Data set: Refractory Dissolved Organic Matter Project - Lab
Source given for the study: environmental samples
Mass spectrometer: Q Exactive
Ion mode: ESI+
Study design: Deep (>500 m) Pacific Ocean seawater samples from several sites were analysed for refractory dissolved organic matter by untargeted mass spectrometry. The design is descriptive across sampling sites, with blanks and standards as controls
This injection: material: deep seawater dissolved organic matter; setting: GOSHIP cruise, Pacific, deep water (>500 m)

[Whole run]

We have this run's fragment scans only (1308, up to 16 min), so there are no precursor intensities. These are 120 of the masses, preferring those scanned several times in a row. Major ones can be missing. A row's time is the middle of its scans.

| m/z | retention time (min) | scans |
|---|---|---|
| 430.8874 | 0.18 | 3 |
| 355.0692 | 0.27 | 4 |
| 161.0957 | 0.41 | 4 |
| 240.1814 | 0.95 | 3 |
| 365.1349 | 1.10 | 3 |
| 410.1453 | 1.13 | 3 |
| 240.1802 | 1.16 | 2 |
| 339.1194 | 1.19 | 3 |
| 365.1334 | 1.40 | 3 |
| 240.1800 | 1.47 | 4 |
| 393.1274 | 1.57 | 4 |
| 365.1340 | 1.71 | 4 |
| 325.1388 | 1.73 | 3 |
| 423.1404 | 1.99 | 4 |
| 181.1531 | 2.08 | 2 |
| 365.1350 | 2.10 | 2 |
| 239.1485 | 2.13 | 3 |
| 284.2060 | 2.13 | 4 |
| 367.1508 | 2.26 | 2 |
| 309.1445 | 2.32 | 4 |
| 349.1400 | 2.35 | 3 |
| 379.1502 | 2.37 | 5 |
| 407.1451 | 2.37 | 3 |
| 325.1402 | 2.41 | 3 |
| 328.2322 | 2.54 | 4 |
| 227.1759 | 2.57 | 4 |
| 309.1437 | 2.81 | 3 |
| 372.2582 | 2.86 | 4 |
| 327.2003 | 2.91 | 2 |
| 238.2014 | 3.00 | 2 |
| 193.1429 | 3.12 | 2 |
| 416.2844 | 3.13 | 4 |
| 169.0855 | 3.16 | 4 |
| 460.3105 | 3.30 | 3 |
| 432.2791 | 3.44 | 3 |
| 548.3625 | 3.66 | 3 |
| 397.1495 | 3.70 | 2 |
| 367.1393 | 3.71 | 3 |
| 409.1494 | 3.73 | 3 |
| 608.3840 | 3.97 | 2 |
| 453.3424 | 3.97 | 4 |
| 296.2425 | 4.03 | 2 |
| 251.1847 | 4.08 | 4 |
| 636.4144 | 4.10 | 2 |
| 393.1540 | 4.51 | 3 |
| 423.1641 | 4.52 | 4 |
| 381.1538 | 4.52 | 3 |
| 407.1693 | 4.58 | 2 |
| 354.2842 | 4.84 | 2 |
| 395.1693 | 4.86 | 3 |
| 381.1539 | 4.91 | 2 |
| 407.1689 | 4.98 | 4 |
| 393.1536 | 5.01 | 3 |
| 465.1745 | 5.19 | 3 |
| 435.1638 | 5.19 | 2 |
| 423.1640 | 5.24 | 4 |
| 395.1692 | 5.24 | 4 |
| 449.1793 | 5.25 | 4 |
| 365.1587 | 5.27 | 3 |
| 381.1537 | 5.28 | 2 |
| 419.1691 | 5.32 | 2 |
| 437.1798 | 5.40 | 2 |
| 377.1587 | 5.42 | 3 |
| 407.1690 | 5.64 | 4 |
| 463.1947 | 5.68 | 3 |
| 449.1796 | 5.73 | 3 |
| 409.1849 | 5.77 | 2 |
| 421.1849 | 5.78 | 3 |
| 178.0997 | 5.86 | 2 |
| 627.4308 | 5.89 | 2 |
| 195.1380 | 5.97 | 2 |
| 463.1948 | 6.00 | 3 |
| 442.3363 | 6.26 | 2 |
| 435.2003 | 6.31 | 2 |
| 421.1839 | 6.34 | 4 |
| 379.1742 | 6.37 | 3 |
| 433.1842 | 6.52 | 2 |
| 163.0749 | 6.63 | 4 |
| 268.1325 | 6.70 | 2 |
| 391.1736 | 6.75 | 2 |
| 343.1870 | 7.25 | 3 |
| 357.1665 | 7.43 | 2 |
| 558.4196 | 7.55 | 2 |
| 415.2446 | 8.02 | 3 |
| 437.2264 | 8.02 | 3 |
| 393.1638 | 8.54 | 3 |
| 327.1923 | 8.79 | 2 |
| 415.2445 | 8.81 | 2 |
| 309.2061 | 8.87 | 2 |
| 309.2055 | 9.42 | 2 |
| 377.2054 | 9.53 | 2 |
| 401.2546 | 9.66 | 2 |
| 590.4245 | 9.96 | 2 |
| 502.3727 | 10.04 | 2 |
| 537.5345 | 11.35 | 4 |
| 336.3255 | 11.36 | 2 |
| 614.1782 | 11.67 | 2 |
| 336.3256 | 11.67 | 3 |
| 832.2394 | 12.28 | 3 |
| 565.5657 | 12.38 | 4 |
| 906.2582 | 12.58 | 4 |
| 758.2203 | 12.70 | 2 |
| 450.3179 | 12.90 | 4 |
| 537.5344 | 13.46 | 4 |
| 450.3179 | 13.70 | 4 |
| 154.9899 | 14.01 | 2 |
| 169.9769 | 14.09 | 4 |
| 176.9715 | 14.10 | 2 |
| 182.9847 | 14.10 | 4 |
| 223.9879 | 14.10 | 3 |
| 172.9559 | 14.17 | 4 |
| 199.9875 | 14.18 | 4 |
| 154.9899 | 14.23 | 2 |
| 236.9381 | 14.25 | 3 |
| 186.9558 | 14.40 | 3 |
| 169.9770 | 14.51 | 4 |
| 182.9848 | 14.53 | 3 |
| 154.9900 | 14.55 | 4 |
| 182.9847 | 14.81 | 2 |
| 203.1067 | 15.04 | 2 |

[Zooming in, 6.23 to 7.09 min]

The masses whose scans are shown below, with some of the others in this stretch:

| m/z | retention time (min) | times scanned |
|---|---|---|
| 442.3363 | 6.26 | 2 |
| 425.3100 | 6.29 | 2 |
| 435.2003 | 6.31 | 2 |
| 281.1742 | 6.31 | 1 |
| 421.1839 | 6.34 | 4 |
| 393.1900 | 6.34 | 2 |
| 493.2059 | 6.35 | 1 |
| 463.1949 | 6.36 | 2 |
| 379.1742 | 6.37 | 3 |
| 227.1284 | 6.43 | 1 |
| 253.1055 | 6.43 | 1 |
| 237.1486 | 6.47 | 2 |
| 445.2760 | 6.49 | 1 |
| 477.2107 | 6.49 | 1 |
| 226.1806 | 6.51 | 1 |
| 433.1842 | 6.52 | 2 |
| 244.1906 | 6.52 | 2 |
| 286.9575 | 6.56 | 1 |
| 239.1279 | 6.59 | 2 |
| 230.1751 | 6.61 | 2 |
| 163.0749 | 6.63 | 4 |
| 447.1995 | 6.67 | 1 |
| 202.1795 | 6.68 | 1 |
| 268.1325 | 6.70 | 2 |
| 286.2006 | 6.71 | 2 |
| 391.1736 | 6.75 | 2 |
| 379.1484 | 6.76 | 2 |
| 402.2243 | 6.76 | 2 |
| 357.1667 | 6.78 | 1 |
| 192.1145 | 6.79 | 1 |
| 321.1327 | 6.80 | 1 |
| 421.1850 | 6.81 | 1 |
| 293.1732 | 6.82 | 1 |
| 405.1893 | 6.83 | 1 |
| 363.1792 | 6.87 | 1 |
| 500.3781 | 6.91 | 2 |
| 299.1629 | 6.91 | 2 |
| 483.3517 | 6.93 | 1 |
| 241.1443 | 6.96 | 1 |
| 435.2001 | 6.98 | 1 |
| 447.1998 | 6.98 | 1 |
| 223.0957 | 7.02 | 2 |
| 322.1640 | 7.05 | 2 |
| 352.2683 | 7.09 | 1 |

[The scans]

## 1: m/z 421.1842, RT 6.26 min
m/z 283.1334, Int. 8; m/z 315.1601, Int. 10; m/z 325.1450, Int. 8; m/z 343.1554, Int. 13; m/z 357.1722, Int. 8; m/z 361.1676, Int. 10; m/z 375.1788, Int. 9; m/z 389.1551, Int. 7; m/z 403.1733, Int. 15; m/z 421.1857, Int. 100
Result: The ion is C22H29O8+. A better scan would help confirm this.

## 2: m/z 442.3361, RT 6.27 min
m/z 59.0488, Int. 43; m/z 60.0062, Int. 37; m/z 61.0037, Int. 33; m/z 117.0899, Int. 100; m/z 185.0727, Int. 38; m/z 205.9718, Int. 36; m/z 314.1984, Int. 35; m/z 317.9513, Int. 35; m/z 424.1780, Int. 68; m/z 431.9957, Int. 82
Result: [M+NH4]+ of C21H44O8; a weak lead is PPG (7), CC(O)COC(C)COC(C)COC(C)COC(C)COC(C)COC(C)CO or something close to it.

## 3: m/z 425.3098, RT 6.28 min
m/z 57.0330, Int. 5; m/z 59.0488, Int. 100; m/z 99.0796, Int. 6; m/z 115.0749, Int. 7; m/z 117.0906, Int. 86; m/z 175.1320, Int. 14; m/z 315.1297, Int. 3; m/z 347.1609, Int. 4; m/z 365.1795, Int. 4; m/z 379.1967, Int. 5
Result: Elutes with scan 2, and the two masses fit one molecule, C21H44O8, as [M+NH4]+ there and [M+H]+ here. C21H44O8, [M+H]+: PPG (7) or an isomer (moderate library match). CC(O)COC(C)COC(C)COC(C)COC(C)COC(C)COC(C)CO. Compound class: Organic oxygen compounds / Organooxygen compounds.
Peaks: m/z 175.1320 C9H19O3+; m/z 117.0906 C6H13O2+; m/z 115.0749 C6H11O2+; m/z 99.0796 C6H11O+; m/z 59.0488 C3H7O+; m/z 57.0330 C3H5O+

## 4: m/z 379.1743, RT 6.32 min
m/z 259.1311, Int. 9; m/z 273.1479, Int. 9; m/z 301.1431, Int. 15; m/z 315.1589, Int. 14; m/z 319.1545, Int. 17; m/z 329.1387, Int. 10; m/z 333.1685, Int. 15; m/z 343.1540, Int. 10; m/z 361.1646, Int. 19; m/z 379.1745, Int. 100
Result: Ion C20H27O7+, likely [M+H]+ of C20H26O7; structure open. Confidence 0.94.
Peaks: m/z 379.1745 C20H27O7+ precursor; m/z 333.1685 C19H25O5+ loss of CH2O2; m/z 315.1589 C19H23O4+ loss of CH2O2 + H2O; m/z 301.1431 C18H21O4+ loss of C2H6O3; m/z 273.1479 C17H21O3+ loss of C3H6O4; m/z 259.1311 C16H19O3+ loss of C4H8O4

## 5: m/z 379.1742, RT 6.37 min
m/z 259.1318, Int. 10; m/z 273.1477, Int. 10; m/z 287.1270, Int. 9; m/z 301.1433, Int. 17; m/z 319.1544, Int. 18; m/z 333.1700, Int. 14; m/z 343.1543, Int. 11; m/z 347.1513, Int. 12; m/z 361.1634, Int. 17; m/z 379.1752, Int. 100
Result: Ion C20H27O7+, likely [M+H]+ of C20H26O7; structure open. Confidence 0.94.
Peaks: m/z 379.1752 C20H27O7+ precursor; m/z 361.1634 C20H25O6+ loss of H2O; m/z 287.1270 C17H19O4+ loss of C3H8O3; m/z 273.1477 C17H21O3+ loss of C3H6O4; m/z 259.1318 C16H19O3+ loss of C4H8O4

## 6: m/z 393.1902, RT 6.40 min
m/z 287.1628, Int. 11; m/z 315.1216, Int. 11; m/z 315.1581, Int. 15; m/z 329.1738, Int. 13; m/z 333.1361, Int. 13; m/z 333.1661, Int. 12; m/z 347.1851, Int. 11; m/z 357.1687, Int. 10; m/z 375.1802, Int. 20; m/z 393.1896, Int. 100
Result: Ion C21H29O7+, likely [M+H]+ of C21H28O7; structure open. Confidence 0.76.
Peaks: m/z 393.1896 C21H29O7+ precursor; m/z 357.1687 C21H25O5+ loss of 2 H2O; m/z 347.1851 C20H27O5+ loss of CH2O2; m/z 329.1738 C20H25O4+ loss of CH2O2 + H2O; m/z 315.1581 C19H23O4+ loss of C2H6O3; m/z 315.1216 C18H19O5+; m/z 287.1628 C18H23O3+ loss of C3H6O4

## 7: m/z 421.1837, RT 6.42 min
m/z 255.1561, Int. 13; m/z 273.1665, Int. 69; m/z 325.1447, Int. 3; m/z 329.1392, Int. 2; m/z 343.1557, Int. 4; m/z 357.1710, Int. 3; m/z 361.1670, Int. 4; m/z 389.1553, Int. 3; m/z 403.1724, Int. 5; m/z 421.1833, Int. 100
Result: The ion is C22H29O8+. A better scan would help confirm this.

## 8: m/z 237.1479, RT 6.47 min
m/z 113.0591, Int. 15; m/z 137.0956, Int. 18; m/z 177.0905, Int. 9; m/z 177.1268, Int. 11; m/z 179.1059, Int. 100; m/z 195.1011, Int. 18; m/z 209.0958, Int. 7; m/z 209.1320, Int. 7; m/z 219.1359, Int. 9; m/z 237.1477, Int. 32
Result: The ion is C14H21O3+. Confidence 1.00.
Peaks: m/z 237.1477 C14H21O3+ precursor; m/z 195.1011 C11H15O3+ loss of C3H6; m/z 179.1059 C11H15O2+ loss of C3H6O; m/z 177.1268 C12H17O+ loss of C2H4O2; m/z 177.0905 C11H13O2+ loss of C3H8O; m/z 137.0956 C9H13O+ loss of C5H8O2; m/z 113.0591 C6H9O2+ loss of C8H12O

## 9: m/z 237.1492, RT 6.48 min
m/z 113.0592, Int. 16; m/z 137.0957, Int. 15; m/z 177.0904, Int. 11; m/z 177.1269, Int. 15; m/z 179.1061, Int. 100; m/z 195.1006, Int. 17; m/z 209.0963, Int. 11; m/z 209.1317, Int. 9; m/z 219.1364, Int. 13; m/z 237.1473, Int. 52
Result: Ion C14H21O3+, likely [M+H]+ of C14H20O3; structure open. Confidence 0.70.
Peaks: m/z 237.1473 C14H21O3+ precursor; m/z 219.1364 C14H19O2+ loss of H2O; m/z 195.1006 C11H15O3+ loss of C3H6; m/z 179.1061 C11H15O2+ loss of C3H6O; m/z 177.1269 C12H17O+ loss of C2H4O2; m/z 177.0904 C11H13O2+ loss of C3H8O; m/z 137.0957 C9H13O+ loss of C5H8O2; m/z 113.0592 C6H9O2+ loss of C8H12O
Possible structures for C14H20O3 [M+H]+ (probability): CC(=O)C=C(C)C12OOC(C=C1C)CC2(C)C, p=37%; CC(=O)C=C(C)C12OC1(C)C1OC1CC2(C)C, p=6%; none of these, p=57%

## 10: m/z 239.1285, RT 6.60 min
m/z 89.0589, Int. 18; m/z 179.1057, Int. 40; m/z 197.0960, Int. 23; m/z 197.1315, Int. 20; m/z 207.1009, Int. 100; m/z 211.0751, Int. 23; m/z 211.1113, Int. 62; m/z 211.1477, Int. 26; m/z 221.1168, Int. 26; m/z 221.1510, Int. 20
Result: Ion C13H19O4+, likely [M+H]+ of C13H18O4; structure open. Confidence 0.90.
Peaks: m/z 221.1168 C13H17O3+ loss of H2O; m/z 207.1009 C12H15O3+ loss of CH4O; m/z 179.1057 C11H15O2+ loss of C2H4O2; m/z 89.0589 C4H9O2+ loss of C9H10O2

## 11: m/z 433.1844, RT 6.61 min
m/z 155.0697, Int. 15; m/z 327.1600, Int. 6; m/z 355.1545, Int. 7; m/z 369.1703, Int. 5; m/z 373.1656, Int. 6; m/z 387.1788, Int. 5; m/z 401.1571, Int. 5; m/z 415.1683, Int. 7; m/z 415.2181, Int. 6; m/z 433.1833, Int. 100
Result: The ion is C23H29O8+. A better scan would help confirm this.

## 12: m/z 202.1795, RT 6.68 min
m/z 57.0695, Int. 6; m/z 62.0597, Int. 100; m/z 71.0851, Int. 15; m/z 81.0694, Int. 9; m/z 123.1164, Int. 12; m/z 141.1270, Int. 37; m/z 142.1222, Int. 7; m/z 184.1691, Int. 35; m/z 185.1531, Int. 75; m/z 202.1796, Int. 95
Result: The ion is C11H24NO2+. Confidence 1.00. Likely class: Organonitrogen compounds.
Peaks: m/z 202.1796 C11H24NO2+ precursor; m/z 185.1531 C11H21O2+ loss of NH3; m/z 184.1691 C11H22NO+ loss of H2O; m/z 142.1222 C8H16NO+ loss of C3H8O; m/z 141.1270 C9H17O+ loss of C2H7NO; m/z 123.1164 C9H15+; m/z 81.0694 C6H9+; m/z 71.0851 C5H11+ loss of C6H13NO2; m/z 62.0597 C2H8NO+ loss of C9H16O; m/z 57.0695 C4H9+ loss of C7H15NO2

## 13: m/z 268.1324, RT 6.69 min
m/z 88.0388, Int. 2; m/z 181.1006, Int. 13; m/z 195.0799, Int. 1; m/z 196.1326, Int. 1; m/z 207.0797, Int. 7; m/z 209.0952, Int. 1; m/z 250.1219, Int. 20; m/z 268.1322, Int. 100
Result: Ion C17H18NO2+, likely [M+H]+ of C17H17NO2; structure open. Confidence 0.91.
Peaks: m/z 268.1322 C17H18NO2+ precursor; m/z 250.1219 C17H16NO+ loss of H2O; m/z 209.0952 C15H13O+ loss of C2H5NO; m/z 207.0797 C15H11O+ loss of C2H7NO; m/z 195.0799 C14H11O+ loss of C3H7NO; m/z 181.1006 C14H13+ loss of C3H5NO2; m/z 88.0388 C3H6NO2+ loss of C14H12

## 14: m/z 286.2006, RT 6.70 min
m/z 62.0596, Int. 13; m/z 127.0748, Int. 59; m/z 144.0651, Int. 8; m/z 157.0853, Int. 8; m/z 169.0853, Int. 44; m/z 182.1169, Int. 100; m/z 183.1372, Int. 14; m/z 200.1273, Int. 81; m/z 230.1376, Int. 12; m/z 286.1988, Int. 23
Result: The ion is C15H28NO4+. Confidence 0.99.
Peaks: m/z 286.1988 C15H28NO4+ precursor; m/z 230.1376 C11H20NO4+ loss of C4H8; m/z 200.1273 C10H18NO3+ loss of C5H10O; m/z 183.1372 C11H19O2+ loss of C4H9NO2; m/z 182.1169 C10H16NO2+ loss of C5H12O2; m/z 169.0853 C9H13O3+ loss of C6H15NO; m/z 157.0853 C8H13O3+ loss of C7H15NO; m/z 144.0651 C6H10NO3+ loss of C9H18O; m/z 127.0748 C7H11O2+ loss of C8H17NO2; m/z 62.0596 C2H8NO+

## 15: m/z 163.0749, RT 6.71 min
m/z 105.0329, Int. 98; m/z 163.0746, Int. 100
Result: Ion C10H11O2+, likely [M+H]+ of C10H10O2; structure open. A better scan would help confirm this. Confidence 0.89.
Peaks: m/z 163.0746 C10H11O2+ precursor; m/z 105.0329 C7H5O+ loss of C3H6O
Possible structures for C10H10O2 [M+H]+ (probability): Allyl benzoate, C=CCOC(=O)c1ccccc1, p=31%; 1-hexa-1,3,5-triynoxybutan-2-ol, C#CC#CC#COCC(O)CC, p=15%; Benzoylacetone, CC(=O)CC(=O)c1ccccc1, p=12%; none of these, p=42%

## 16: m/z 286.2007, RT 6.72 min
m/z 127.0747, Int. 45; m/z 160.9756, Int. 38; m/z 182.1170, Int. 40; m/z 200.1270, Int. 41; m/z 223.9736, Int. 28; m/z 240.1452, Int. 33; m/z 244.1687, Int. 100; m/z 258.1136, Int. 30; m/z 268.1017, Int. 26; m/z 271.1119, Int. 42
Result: Best ion formula, uncertain: C15H28NO4+.

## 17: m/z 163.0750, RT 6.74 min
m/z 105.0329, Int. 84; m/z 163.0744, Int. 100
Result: Ion C10H11O2+, likely [M+H]+ of C10H10O2; structure open. A better scan would help confirm this. Confidence 0.89.
Peaks: m/z 163.0744 C10H11O2+ precursor; m/z 105.0329 C7H5O+ loss of C3H6O
Possible structures for C10H10O2 [M+H]+ (probability): Allyl benzoate, C=CCOC(=O)c1ccccc1, p=31%; 1-hexa-1,3,5-triynoxybutan-2-ol, C#CC#CC#COCC(O)CC, p=13%; Benzoylacetone, CC(=O)CC(=O)c1ccccc1, p=13%; none of these, p=43%

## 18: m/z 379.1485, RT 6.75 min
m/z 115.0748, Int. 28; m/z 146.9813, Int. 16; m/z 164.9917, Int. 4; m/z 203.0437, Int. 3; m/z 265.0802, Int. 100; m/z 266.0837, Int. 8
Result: Ion C14H29NaO8P+, likely [M+Na]+ of C14H29O8P; structure open. Confidence 0.77.
Peaks: m/z 265.0802 C8H19NaO6P+ loss of C6H10O2; m/z 164.9917 C2H7NaO5P+; m/z 146.9813 C2H5NaO4P+; m/z 115.0748 C6H11O2+

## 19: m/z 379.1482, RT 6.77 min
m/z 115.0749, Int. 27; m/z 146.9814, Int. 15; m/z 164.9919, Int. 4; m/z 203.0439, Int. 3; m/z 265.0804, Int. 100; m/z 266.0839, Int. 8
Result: Ion C14H29NaO8P+, likely [M+Na]+ of C14H29O8P; structure open. Confidence 0.77.
Peaks: m/z 265.0804 C8H19NaO6P+ loss of C6H10O2; m/z 164.9919 C2H7NaO5P+; m/z 146.9814 C2H5NaO4P+; m/z 115.0749 C6H11O2+

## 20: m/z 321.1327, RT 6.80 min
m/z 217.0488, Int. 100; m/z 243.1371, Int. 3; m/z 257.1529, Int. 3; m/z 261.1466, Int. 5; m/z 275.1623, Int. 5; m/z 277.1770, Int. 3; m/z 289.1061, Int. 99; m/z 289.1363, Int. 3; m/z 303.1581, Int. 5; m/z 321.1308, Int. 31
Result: Ion C17H21O6+, likely [M+H]+ of C17H20O6; structure open. Confidence 0.95.
Peaks: m/z 321.1308 C17H21O6+ precursor; m/z 289.1061 C16H17O5+ loss of CH4O; m/z 217.0488 C12H9O4+ loss of C5H12O2

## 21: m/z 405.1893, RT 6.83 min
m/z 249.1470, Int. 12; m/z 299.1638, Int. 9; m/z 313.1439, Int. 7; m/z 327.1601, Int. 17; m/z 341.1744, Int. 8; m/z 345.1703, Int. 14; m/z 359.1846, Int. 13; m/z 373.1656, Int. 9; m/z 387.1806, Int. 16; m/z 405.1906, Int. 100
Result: The ion is C22H29O7+. A better scan would help confirm this.

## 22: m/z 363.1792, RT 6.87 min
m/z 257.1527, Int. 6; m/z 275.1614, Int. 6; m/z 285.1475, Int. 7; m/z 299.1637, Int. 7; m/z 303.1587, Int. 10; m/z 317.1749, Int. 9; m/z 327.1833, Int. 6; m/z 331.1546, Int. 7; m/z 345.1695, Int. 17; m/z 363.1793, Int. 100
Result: Ion C20H27O6+, likely [M+H]+ of C20H26O6; structure open. Confidence 0.89.
Peaks: m/z 363.1793 C20H27O6+ precursor; m/z 345.1695 C20H25O5+ loss of H2O; m/z 303.1587 C18H23O4+ loss of C2H4O2; m/z 299.1637 C19H23O3+ loss of CH2O2 + H2O; m/z 285.1475 C18H21O3+ loss of C2H6O3; m/z 257.1527 C17H21O2+ loss of C3H6O4

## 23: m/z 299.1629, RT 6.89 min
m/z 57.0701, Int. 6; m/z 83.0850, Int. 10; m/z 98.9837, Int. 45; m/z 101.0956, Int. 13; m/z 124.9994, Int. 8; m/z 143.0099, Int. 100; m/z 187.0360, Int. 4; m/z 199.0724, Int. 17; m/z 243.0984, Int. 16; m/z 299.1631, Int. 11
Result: Best ion formula, uncertain: C19H23O3+. A better scan would help confirm this. Some main peaks are unassigned, so the spectrum may be mixed.

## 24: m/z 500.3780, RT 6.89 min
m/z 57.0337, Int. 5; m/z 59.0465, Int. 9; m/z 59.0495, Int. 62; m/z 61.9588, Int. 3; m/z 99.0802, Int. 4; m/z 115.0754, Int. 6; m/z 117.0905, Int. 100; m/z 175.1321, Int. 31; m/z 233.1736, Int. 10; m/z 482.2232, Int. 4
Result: [M+NH4]+ of C24H50O9, probably PPG (8), CC(O)COC(C)COC(C)COC(C)COC(C)COC(C)COC(C)COC(C)CO. Confidence 0.85. Likely class: Organooxygen compounds.
Peaks: m/z 233.1736 C12H25O4+; m/z 175.1321 C9H19O3+; m/z 117.0905 C6H13O2+; m/z 115.0754 C6H11O2+; m/z 99.0802 C6H11O+; m/z 59.0495 C3H7O+; m/z 57.0337 C3H5O+
Possible structures for C24H50O9 [M+NH4]+ (probability): PPG (8), CC(O)COC(C)COC(C)COC(C)COC(C)COC(C)COC(C)COC(C)CO, p=85%; none of these, p=15%

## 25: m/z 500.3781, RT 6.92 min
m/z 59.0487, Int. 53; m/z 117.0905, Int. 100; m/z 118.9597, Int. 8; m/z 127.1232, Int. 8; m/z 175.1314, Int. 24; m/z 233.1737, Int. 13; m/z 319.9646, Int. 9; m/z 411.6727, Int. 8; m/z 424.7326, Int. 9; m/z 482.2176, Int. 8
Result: [M+NH4]+ of C24H50O9, probably PPG (8), CC(O)COC(C)COC(C)COC(C)COC(C)COC(C)COC(C)COC(C)CO. Confidence 0.87. Likely class: Organooxygen compounds. A better scan would help confirm this.
Peaks: m/z 233.1737 C12H25O4+; m/z 175.1314 C9H19O3+; m/z 117.0905 C6H13O2+; m/z 59.0487 C3H7O+
Possible structures for C24H50O9 [M+NH4]+ (probability): PPG (8), CC(O)COC(C)COC(C)COC(C)COC(C)COC(C)COC(C)COC(C)CO, p=87%; none of these, p=13%

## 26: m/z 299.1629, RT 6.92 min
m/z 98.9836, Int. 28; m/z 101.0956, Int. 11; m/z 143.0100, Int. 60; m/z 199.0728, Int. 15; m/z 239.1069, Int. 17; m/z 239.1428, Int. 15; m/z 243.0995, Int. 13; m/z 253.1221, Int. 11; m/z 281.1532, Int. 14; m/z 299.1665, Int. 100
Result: Mass differences fit C4H8 to 243.0995. Fragments with one fitting formula: 101.0956 C6H13O+.

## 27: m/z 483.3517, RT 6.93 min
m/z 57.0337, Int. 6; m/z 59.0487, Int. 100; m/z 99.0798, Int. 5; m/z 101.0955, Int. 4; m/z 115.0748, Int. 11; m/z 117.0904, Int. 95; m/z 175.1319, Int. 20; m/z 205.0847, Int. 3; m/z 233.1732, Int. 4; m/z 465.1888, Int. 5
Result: Comes out with scan 24, and the two masses fit one molecule, C24H50O9, as [M+NH4]+ there and [M+H]+ here. Formula C24H50O9, ion [M+H]+. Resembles PPG (8) (CC(O)COC(C)COC(C)COC(C)COC(C)COC(C)COC(C)COC(C)CO) but not peak for peak; possibly an isomer. Belongs to Organic oxygen compounds > Organooxygen compounds.
Peaks: m/z 233.1732 C12H25O4+; m/z 175.1319 C9H19O3+; m/z 117.0904 C6H13O2+; m/z 115.0748 C6H11O2+; m/z 101.0955 C6H13O+; m/z 99.0798 C6H11O+; m/z 59.0487 C3H7O+; m/z 57.0337 C3H5O+

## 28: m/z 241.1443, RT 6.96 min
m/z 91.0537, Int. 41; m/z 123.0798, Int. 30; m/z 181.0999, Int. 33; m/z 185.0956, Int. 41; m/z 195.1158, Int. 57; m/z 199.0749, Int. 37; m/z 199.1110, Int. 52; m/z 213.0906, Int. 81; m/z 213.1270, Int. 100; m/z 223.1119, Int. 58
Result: Fragments with one fitting formula: 123.0798 C8H11O+, 91.0537 C7H7+.

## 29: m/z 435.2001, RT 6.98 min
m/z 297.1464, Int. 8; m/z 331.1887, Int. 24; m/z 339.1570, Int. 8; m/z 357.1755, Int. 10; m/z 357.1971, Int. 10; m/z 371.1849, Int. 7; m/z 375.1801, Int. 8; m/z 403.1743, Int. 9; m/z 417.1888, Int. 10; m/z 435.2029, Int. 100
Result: Mass differences fit H2O to 417.1888, CH4O to 403.1743.

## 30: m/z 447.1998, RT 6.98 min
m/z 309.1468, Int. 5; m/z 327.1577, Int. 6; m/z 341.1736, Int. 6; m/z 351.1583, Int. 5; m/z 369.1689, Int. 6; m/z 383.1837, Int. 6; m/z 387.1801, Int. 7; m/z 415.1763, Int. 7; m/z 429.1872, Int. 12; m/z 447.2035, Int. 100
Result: Mass differences fit CH2O2 + H2O to 383.1837.

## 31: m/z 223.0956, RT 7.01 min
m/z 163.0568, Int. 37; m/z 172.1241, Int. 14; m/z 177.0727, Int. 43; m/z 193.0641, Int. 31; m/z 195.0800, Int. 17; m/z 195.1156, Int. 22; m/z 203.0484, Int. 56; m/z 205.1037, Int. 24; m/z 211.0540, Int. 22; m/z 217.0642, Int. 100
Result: Best ion formula, uncertain: C12H15O4+. A better scan would help confirm this.

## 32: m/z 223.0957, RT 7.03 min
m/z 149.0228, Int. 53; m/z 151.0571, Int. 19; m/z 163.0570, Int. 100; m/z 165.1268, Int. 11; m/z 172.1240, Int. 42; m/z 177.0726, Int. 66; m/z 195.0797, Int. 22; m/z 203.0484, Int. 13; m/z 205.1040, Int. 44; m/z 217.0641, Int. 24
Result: Ion C12H15O4+, likely [M+H]+ of C12H14O4; structure open.

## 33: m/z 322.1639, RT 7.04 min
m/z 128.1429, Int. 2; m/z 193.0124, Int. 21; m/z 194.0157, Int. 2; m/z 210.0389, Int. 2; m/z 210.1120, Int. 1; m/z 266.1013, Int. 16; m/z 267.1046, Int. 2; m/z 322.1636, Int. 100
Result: Ion C17H24NO5+, likely [M+H]+ of C17H23NO5; structure open. Confidence 0.79.
Peaks: m/z 322.1636 C17H24NO5+ precursor; m/z 266.1013 C13H16NO5+ loss of C4H8; m/z 210.0389 C9H8NO5+ loss of C8H16; m/z 193.0124 C9H5O5+ loss of C8H19N; m/z 128.1429 C8H18N+ loss of C9H6O5
Possible structures for C17H23NO5 [M+H]+ (probability): CCCCN(CCCC)C(=O)c1cc(C(=O)O)cc(C(=O)O)c1 (in silico), p=16%; none of these, p=84%

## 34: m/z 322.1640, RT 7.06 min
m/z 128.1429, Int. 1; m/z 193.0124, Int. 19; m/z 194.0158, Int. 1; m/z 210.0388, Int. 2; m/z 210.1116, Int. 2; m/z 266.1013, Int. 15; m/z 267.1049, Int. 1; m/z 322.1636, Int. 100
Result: Ion C17H24NO5+, likely [M+H]+ of C17H23NO5; structure open. Confidence 0.79.
Peaks: m/z 322.1636 C17H24NO5+ precursor; m/z 266.1013 C13H16NO5+ loss of C4H8; m/z 210.1116 C11H16NO3+ loss of C6H8O2; m/z 210.0388 C9H8NO5+ loss of C8H16; m/z 193.0124 C9H5O5+ loss of C8H19N; m/z 128.1429 C8H18N+ loss of C9H6O5
Possible structures for C17H23NO5 [M+H]+ (probability): CCCCN(CCCC)C(=O)c1cc(C(=O)O)cc(C(=O)O)c1 (in silico), p=16%; none of these, p=84%

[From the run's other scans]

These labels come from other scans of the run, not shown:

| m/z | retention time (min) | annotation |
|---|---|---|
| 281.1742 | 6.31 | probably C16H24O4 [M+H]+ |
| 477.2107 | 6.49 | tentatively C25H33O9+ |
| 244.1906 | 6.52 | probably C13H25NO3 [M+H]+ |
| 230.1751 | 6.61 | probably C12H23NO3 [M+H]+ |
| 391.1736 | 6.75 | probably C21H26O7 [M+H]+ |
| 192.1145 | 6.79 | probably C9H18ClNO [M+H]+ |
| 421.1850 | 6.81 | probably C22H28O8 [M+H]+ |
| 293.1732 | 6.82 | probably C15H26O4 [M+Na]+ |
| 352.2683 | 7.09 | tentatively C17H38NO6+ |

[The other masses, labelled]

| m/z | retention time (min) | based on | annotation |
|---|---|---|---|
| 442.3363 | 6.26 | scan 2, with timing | probably [M+NH4]+ of the molecule that gives 425.3100 (tentatively PPG (7) or an isomer), usually a lab contaminant |
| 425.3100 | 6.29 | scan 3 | tentatively PPG (7) or an isomer, C21H44O8 [M+H]+, usually a lab contaminant |
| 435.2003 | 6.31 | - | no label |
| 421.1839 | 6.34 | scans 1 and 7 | probably C22H29O8+ |
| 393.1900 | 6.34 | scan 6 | probably C21H28O7 [M+H]+ |
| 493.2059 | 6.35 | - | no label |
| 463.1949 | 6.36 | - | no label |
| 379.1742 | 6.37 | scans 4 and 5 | probably C20H26O7 [M+H]+ |
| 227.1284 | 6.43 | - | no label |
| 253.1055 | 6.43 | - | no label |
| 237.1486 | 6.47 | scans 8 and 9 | probably C14H20O3 [M+H]+ |
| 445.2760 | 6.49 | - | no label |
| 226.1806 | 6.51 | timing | probably [M+H-H2O]+ of the molecule that gives 244.1906 (C13H25NO3) |
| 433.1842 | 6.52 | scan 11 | probably C23H29O8+ |
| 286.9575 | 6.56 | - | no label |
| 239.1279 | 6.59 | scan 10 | probably C13H18O4 [M+H]+ |
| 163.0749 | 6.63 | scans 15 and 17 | probably C10H10O2 [M+H]+ |
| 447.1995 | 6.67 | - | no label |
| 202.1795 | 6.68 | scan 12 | C11H24NO2+ |
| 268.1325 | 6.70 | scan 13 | probably C17H17NO2 [M+H]+ |
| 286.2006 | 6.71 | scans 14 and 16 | C15H28NO4+ |
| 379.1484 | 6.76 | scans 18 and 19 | probably C14H29O8P [M+Na]+ |
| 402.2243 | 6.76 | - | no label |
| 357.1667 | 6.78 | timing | probably [M+H]+ of the molecule that gives 379.1484 (C14H29O8P) |
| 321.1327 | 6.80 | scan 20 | probably C17H20O6 [M+H]+ |
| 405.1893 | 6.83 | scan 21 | probably C22H29O7+ |
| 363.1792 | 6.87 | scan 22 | probably C20H26O6 [M+H]+ |
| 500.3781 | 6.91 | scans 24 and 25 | likely PPG (8), C24H50O9 [M+NH4]+, usually a lab contaminant |
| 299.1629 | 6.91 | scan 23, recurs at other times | tentatively C19H23O3+ (the spectrum may be mixed) (perhaps background, or a peak's tail) |
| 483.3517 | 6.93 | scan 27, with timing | probably [M+H]+ of the molecule that gives 500.3781 (likely PPG (8)), usually a lab contaminant |
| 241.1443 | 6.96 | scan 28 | no label |
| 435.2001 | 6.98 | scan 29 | no label |
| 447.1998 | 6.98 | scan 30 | no label |
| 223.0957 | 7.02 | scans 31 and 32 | probably C12H14O4 [M+H]+ |
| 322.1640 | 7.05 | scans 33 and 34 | probably C17H23NO5 [M+H]+ |

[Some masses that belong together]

- At 6.29 min, 2 masses probably come from one molecule, tentatively PPG (7) or an isomer (C21H44O8), usually a lab contaminant: 425.3100 [M+H]+ and 442.3363 [M+NH4]+.
- At 6.52 min, 2 masses probably come from one molecule, C13H25NO3: 244.1906 [M+H]+ and 226.1806 [M+H-H2O]+.
- At 6.76 min, 2 masses probably come from one molecule, C14H29O8P: 379.1484 [M+Na]+ and 357.1667 [M+H]+.
- At 6.91 min, 2 masses probably come from one molecule, likely PPG (8) (C24H50O9), usually a lab contaminant: 500.3781 [M+NH4]+ and 483.3517 [M+H]+.